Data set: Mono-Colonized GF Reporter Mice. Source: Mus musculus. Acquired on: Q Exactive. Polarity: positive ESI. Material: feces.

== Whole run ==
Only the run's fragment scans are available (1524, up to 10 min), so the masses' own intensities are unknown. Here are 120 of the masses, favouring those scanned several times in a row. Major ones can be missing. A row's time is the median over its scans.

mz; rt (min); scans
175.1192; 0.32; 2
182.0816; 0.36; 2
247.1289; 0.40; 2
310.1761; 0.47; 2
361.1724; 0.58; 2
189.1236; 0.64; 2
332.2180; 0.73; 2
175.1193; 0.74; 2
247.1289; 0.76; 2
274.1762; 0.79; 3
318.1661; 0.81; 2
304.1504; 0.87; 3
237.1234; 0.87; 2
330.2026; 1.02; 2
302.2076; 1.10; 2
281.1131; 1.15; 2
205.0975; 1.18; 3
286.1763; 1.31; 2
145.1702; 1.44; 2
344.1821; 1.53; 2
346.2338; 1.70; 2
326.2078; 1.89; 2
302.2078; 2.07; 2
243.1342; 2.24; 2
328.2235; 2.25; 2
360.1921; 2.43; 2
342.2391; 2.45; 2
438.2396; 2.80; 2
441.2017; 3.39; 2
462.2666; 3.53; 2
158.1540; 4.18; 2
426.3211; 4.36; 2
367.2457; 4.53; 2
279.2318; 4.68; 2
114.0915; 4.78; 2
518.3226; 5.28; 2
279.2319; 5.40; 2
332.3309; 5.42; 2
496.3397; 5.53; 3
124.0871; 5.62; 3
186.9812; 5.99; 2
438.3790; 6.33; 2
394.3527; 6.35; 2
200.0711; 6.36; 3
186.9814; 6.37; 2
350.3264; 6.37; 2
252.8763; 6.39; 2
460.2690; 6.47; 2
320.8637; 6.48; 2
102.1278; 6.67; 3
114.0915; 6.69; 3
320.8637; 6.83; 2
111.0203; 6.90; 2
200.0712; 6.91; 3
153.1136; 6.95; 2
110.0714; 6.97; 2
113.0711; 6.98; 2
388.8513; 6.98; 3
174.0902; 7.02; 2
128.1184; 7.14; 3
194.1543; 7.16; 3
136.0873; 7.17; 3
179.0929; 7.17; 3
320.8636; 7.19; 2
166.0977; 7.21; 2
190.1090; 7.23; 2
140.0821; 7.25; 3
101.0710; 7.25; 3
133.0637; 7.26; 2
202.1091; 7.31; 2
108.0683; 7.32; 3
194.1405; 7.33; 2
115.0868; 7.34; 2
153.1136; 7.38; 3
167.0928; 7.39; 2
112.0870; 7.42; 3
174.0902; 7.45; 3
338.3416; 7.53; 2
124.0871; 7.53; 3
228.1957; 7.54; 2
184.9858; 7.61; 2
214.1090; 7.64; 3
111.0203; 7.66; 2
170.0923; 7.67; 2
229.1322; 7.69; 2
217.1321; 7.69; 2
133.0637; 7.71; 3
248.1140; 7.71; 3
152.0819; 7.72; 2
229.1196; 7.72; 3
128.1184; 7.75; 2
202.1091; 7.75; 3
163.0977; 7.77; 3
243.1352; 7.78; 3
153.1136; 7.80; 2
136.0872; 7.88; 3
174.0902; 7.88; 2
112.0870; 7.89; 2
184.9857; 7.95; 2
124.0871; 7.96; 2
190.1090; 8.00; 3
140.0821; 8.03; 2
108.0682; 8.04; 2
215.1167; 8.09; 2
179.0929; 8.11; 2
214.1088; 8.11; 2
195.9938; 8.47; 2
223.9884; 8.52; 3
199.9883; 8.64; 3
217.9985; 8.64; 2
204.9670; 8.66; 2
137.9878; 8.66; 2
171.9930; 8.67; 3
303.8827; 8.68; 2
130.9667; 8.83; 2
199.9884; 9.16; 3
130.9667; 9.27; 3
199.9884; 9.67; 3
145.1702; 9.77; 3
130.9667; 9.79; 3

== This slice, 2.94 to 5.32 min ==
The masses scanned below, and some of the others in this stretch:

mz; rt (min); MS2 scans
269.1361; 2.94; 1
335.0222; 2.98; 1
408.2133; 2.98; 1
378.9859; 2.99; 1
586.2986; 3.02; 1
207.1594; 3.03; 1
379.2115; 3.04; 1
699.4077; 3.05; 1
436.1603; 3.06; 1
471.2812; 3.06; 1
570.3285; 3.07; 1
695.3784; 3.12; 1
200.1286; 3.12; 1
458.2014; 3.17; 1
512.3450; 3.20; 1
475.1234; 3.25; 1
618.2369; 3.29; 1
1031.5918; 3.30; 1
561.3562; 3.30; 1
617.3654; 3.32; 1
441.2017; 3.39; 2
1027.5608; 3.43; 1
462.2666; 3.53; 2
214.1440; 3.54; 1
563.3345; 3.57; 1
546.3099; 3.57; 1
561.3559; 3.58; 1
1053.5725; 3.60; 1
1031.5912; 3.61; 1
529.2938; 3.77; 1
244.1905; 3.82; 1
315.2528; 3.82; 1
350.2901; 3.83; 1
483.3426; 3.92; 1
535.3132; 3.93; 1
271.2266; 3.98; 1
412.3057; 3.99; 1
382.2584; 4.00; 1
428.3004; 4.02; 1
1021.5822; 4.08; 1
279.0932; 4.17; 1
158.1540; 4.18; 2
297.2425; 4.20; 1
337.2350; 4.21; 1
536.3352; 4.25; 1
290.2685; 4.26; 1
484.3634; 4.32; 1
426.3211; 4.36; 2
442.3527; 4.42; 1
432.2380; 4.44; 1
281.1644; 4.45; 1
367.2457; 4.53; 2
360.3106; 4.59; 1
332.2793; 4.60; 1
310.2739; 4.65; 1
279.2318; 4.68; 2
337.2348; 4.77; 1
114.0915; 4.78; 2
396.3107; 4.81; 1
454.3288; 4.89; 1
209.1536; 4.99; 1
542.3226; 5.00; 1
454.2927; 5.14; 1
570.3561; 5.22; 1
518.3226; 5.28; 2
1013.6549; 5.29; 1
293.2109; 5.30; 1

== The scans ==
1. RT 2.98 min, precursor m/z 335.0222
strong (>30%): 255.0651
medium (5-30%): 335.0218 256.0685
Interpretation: Likely formula C15H10O7S ([M+H]+, ion C15H11O7S+).
Possible structures for C15H10O7S [M+H]+ (probability):
  0.19 Daidzein 4'-sulfate, O=c1c(-c2ccc(OS(=O)(=O)O)cc2)coc2cc(O)ccc12
  0.06 [3-(4-hydroxyphenyl)-4-oxochromen-7-yl] hydrogen sulfate, O=c1c(-c2ccc(O)cc2)coc2cc(OS(=O)(=O)O)ccc12
  0.75 something else

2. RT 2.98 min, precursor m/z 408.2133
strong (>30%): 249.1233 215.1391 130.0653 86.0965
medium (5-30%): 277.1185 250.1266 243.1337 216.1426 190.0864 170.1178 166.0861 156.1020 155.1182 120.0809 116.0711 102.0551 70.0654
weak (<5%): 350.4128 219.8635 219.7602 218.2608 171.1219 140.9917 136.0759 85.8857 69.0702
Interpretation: Likely formula C20H29N3O6 ([M+H]+, ion C20H30N3O6+).

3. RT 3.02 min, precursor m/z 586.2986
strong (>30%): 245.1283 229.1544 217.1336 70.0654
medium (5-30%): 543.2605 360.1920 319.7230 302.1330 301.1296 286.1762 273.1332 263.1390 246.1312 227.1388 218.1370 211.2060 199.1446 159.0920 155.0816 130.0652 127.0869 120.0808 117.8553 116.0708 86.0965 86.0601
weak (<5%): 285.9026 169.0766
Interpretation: Assigned ions: 245.1283 C14H17N2O2+, 217.1336 C13H17N2O+, 70.0654 C4H8N+. Tentative composition C28H40N7O7+.

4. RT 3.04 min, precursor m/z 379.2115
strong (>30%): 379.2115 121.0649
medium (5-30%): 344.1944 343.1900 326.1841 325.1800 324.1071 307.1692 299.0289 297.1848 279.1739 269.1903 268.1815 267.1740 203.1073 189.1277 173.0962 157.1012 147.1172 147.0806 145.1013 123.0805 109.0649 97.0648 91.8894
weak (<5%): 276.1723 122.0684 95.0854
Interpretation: Likely formula C21H30O6 ([M+H]+, ion C21H31O6+).
Possible structures for C21H30O6 [M+H]+ (probability):
  0.14 CC12CCC(=O)C=C1CCC1C2C(O)CC2(C)C1CCC2(O)C(=O)C(O)O
  0.08 18-hydroxycortisol, CC12CCC(=O)C=C1CCC1C2C(O)CC2(CO)C1CCC2(O)C(=O)CO
  0.05 CC12CCC(=O)C=C1CC(O)C1C2C(O)CC2(C)C1CCC2(O)C(=O)CO
  0.05 CC12CCC(=O)C=C1CCC1C2C(O)CC23COC(O)(CO)C2(O)CCC13
  0.04 CC12CCC(=O)C=C1CCC1C2C(O)CC2(C)C(O)(C(=O)CO)CCC12O
  0.64 something else

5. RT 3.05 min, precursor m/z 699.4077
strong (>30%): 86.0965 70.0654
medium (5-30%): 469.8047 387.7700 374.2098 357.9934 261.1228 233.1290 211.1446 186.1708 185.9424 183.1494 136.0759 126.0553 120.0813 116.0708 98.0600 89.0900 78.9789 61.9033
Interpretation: Assigned ions: 86.0965 C5H12N+, 70.0654 C4H8N+. Likely formula C36H54N6O8 ([M+H]+, ion C36H55N6O8+).

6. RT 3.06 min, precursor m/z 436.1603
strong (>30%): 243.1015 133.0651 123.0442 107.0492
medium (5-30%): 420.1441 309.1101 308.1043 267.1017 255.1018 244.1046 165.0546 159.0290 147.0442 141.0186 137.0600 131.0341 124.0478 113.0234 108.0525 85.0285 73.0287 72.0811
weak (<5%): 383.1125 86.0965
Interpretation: Likely formula C21H22O9 ([M+NH4]+, ion C21H26NO9+). Likely class: Isoflavonoids.
Possible structures for C21H22O9 [M+NH4]+ (probability):
  0.27 Equol 7-O-glucuronide, O=C(O)C1OC(Oc2ccc3c(c2)OCC(c2ccc(O)cc2)C3)C(O)C(O)C1O
  0.09 Equol 4'-O-glucuronide, O=C(O)C1OC(Oc2ccc(C3COc4cc(O)ccc4C3)cc2)C(O)C(O)C1O
  0.64 something else

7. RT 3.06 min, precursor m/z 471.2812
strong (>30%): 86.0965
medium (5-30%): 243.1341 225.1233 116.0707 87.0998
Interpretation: Assigned product ions: 243.1341 C11H19N2O4+, 225.1233 C11H17N2O3+, 116.0707 C5H10NO2+, 86.0965 C5H12N+. Ion formula C22H39N4O7+; adduct and structure open.

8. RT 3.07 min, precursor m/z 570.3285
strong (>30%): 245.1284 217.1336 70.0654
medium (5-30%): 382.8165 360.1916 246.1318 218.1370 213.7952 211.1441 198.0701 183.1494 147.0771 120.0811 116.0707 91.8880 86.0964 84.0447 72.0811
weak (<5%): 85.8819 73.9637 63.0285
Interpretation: Likely formula C30H43N5O6 ([M+H]+, ion C30H44N5O6+). Likely class: Polypeptides.

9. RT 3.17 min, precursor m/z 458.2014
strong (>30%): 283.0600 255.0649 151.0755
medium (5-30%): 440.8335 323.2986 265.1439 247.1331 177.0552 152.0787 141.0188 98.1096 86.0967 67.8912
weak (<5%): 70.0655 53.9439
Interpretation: Likely formula C21H28O10 ([M+NH4]+, ion C21H32NO10+).
Possible structures for C21H28O10 [M+NH4]+ (probability):
  0.42 gamma-CEHC glucuronide, Cc1c(OC2OC(C(=O)O)C(O)C(O)C2O)cc2c(c1C)OC(C)(CCC(=O)O)CC2
  0.58 something else

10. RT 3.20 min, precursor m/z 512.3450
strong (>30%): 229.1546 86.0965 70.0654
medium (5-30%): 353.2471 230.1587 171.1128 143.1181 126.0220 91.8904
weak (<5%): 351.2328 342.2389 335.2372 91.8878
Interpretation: Assigned ions: 229.1546 C11H21N2O3+, 143.1181 C7H15N2O+, 86.0965 C5H12N+, 70.0654 C4H8N+. Likely formula C25H45N5O6 ([M+H]+, ion C25H46N5O6+).

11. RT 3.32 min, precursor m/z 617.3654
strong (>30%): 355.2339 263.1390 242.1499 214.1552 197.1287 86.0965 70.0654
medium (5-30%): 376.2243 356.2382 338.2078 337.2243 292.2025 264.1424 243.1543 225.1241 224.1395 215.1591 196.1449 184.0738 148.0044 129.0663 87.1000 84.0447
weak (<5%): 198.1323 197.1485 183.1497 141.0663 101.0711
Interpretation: Assigned product ions: 263.1390 C14H19N2O3+, 86.0965 C5H12N+, 70.0654 C4H8N+. Likely formula C31H48N6O7 ([M+H]+, ion C31H49N6O7+).

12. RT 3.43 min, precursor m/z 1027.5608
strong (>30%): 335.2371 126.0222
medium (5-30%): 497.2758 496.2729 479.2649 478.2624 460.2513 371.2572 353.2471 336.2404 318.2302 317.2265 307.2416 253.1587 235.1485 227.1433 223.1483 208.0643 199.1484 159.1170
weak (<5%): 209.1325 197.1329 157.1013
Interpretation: Ion formula C52H87N2O14S2+; adduct and structure open. Likely class: Steroids and steroid derivatives.

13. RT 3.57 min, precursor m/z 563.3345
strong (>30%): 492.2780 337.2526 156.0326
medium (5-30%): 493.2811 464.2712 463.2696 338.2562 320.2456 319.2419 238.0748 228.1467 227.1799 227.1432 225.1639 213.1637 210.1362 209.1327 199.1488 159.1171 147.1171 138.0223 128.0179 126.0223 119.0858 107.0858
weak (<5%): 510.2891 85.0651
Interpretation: Fragment formulas: 492.2780 C27H42NO5S+, 227.1432 C16H19O+, 213.1637 C16H21+, 156.0326 C3H10NO4S+, 138.0223 C3H8NO3S+, 126.0223 C2H8NO3S+. [M+NH4]+ of C27H47NO8S; best candidate, uncertain: CC(CCC(=O)NC(CO)CS(=O)(=O)O)C1CCC2C3C(O)CC4CC(O)CCC4(C)C3CC(O)C12C. Likely class: Steroids and steroid derivatives.
Possible structures for C27H47NO8S [M+NH4]+ (probability):
  0.70 CC(CCC(=O)NC(CO)CS(=O)(=O)O)C1CCC2C3C(O)CC4CC(O)CCC4(C)C3CC(O)C12C
  0.30 something else

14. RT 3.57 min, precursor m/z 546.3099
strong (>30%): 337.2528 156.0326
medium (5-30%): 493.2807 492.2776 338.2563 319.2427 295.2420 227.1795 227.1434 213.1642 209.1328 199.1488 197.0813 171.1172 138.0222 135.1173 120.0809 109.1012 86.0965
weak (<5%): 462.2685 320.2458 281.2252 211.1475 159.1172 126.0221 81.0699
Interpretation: Comes out with scan 13, and together they fit one molecule, C27H47NO8S, as [M+NH4]+ there and [M+H]+ here. So this ion is probably C27H48NO8S+.
Possible structures for C27H47NO8S [M+H]+ (probability):
  0.45 CC(CCC(=O)NC(CO)CS(=O)(=O)O)C1CCC2C3C(O)CC4CC(O)CCC4(C)C3CC(O)C12C
  0.07 CC(CCC(=O)NCC(O)CS(=O)(=O)O)C1CCC2C3C(O)CC4CC(O)CCC4(C)C3CC(O)C12C (in silico)
  0.48 something else

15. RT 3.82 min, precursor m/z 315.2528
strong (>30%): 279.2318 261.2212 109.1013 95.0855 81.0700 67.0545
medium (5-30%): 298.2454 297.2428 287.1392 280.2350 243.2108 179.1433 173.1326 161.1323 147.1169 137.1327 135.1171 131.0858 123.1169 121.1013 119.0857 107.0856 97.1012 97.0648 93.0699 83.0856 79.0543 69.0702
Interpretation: Precursor loses H2O to 297.2428, 2 H2O to 279.2318, 3 H2O to 261.2212. Fragment formulas: 279.2318 C18H31O2+, 95.0855 C7H11+. Tentatively the lipid FA 18:1;O2 (C18H34O4, [M+H]+).

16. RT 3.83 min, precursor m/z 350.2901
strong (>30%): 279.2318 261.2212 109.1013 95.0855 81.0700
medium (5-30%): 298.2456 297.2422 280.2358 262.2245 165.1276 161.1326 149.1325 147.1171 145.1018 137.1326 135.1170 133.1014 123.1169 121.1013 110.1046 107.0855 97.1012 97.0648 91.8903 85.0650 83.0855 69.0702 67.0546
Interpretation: Likely formula C18H36O5 ([M+NH4]+, ion C18H40NO5+). Likely class: Fatty Acyls.
Possible structures for C18H36O5 [M+NH4]+ (probability):
  0.19 Isophloionolic acid, O=C(O)CCCCCCCC(O)C(O)CCCCCCCCO
  0.81 something else

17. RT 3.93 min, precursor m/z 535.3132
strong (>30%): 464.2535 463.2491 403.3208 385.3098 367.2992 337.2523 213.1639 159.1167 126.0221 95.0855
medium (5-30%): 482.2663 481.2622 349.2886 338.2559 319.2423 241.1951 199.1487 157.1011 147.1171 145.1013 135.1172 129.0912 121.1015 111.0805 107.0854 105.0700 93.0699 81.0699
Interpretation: By mass alone: 159.1167 C12H15+, 147.1171 C11H15+, 129.0912 C7H13O2+, 107.0854 C8H11+, 95.0855 C7H11+. Tentative formulas, best first: C27H43N4O7+, score 0.13.

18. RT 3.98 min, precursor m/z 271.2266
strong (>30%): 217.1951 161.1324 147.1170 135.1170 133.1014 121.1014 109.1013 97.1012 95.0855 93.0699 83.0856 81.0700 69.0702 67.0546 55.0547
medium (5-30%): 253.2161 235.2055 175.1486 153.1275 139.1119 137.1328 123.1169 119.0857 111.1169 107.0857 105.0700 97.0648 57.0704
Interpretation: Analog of Nephrosteranic acid (CCCCCCCCCCCC1OC(=O)C(C)C1C(=O)O); mass difference -27.9949, -CO. (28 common, 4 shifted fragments) Ion C16H31O3+, neutral C16H30O3. The link is tentative.

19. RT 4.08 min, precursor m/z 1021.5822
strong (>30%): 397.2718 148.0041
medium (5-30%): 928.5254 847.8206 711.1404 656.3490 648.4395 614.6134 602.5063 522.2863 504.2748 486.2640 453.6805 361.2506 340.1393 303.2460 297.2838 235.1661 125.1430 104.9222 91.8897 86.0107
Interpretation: Ion formula C52H90N2NaO12S2+; adduct and structure open.

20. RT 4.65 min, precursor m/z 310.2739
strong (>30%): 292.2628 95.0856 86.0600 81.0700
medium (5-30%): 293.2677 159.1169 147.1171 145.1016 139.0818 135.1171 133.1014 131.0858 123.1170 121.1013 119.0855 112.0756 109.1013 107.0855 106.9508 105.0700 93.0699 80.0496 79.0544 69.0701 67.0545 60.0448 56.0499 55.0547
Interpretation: Fragments: 292.2628 C19H34NO+, 109.1013 C8H13+, 105.0700 C8H9+, 95.0856 C7H11+, 86.0600 C4H8NO+, 81.0700 C6H9+. Ion formula C19H36NO2+; adduct and structure open.

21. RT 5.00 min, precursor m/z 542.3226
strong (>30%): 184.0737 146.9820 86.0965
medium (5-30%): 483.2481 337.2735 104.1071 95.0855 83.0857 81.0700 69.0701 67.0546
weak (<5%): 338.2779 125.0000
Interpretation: Likely formula C26H50NO7P ([M+Na]+, ion C26H50NNaO7P+).

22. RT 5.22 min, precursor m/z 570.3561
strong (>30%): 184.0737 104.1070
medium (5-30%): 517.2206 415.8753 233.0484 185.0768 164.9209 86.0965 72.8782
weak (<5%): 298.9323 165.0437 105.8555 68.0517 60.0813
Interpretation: Level 3: LPC 22:5 | C30H52NO7P | [M+H]+.

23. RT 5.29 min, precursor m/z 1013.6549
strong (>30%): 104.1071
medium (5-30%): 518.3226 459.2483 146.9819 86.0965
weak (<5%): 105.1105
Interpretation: Ion formula C48H100N2NaO14P2+; adduct and structure open.

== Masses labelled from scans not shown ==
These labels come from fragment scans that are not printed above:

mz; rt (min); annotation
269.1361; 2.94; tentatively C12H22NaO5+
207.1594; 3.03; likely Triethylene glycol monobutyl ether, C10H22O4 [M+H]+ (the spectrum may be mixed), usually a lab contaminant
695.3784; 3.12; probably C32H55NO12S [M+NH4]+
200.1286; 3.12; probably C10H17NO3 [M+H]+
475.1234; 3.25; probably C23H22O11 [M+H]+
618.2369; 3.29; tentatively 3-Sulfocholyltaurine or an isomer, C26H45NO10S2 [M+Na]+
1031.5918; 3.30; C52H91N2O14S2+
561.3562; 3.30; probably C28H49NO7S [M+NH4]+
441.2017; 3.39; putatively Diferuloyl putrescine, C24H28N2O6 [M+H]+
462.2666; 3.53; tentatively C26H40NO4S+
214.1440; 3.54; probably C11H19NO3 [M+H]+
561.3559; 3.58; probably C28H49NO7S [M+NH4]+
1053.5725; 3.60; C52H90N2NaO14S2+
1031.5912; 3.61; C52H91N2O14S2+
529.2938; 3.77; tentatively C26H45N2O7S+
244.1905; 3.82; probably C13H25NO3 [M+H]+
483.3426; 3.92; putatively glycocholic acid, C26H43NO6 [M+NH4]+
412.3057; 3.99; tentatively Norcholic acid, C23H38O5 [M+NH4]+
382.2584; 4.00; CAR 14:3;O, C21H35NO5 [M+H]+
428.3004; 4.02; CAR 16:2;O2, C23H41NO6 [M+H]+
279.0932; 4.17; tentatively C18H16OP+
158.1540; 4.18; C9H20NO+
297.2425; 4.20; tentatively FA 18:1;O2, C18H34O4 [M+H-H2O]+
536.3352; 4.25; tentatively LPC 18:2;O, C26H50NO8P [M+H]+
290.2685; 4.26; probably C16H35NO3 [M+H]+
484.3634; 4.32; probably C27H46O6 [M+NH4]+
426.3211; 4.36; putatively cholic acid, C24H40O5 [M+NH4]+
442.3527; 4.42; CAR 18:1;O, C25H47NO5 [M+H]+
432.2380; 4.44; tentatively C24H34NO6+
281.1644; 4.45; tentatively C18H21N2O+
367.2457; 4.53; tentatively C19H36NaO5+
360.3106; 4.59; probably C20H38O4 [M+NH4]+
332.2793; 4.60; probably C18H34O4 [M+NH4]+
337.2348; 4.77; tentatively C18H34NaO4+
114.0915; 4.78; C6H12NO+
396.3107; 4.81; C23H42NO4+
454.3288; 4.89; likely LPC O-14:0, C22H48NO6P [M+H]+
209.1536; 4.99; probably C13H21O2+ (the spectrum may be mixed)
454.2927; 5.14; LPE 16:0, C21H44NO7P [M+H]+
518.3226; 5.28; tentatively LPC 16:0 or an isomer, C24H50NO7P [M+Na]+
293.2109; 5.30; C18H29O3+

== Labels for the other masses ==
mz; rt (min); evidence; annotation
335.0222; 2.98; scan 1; probably C15H10O7S [M+H]+
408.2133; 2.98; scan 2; probably C20H29N3O6 [M+H]+
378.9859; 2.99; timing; probably [M+2Na-H]+ of the molecule that gives 335.0222 (C15H10O7S)
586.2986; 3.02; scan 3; tentatively C28H40N7O7+
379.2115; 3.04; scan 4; probably C21H30O6 [M+H]+
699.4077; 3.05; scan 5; probably C36H54N6O8 [M+H]+
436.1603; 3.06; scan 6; probably C21H22O9 [M+NH4]+
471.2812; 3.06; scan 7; C22H39N4O7+
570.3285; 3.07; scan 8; probably C30H43N5O6 [M+H]+
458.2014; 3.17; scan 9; probably C21H28O10 [M+NH4]+
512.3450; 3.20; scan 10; probably C25H45N5O6 [M+H]+
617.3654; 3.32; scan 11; probably C31H48N6O7 [M+H]+
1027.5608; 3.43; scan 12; C52H87N2O14S2+
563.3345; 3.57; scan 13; tentatively CC(CCC(=O)NC(CO)CS(=O)(=O)O)C1CCC2C3C(O)CC4CC(O)CCC4(C)C3CC(O)C12C, C27H47NO8S [M+NH4]+
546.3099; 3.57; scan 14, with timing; probably [M+H]+ of the molecule that gives 563.3345 (C27H47NO8S)
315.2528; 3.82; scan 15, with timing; tentatively FA 18:1;O2, C18H34O4 [M+H]+, though it may just be [M+H-H2O]+ of the molecule that gives 350.2901 (C18H36O5)
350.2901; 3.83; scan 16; probably C18H36O5 [M+NH4]+
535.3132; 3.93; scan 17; unassigned
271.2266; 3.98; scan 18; C16H31O3+
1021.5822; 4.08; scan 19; C52H90N2NaO12S2+
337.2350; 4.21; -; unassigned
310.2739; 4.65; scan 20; C19H36NO2+
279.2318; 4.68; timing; probably [M+H-2H2O]+ of the molecule that gives 332.2793 (C18H34O4)
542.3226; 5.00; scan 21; probably C26H50NO7P [M+Na]+
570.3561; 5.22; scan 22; LPC 22:5, C30H52NO7P [M+H]+
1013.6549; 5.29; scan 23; C48H100N2NaO14P2+

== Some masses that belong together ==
- At 2.98 min, 2 masses probably come from one molecule, C15H10O7S: 335.0222 [M+H]+ and 378.9859 [M+2Na-H]+.
- At 3.57 min, 2 masses probably come from one molecule, tentatively CC(CCC(=O)NC(CO)CS(=O)(=O)O)C1CCC2C3C(O)CC4CC(O)CCC4(C)C3CC(O)C12C (C27H47NO8S): 563.3345 [M+NH4]+ and 546.3099 [M+H]+.
- At 4.60 min, 2 masses probably come from one molecule, C18H34O4: 332.2793 [M+NH4]+ and 279.2318 [M+H-2H2O]+.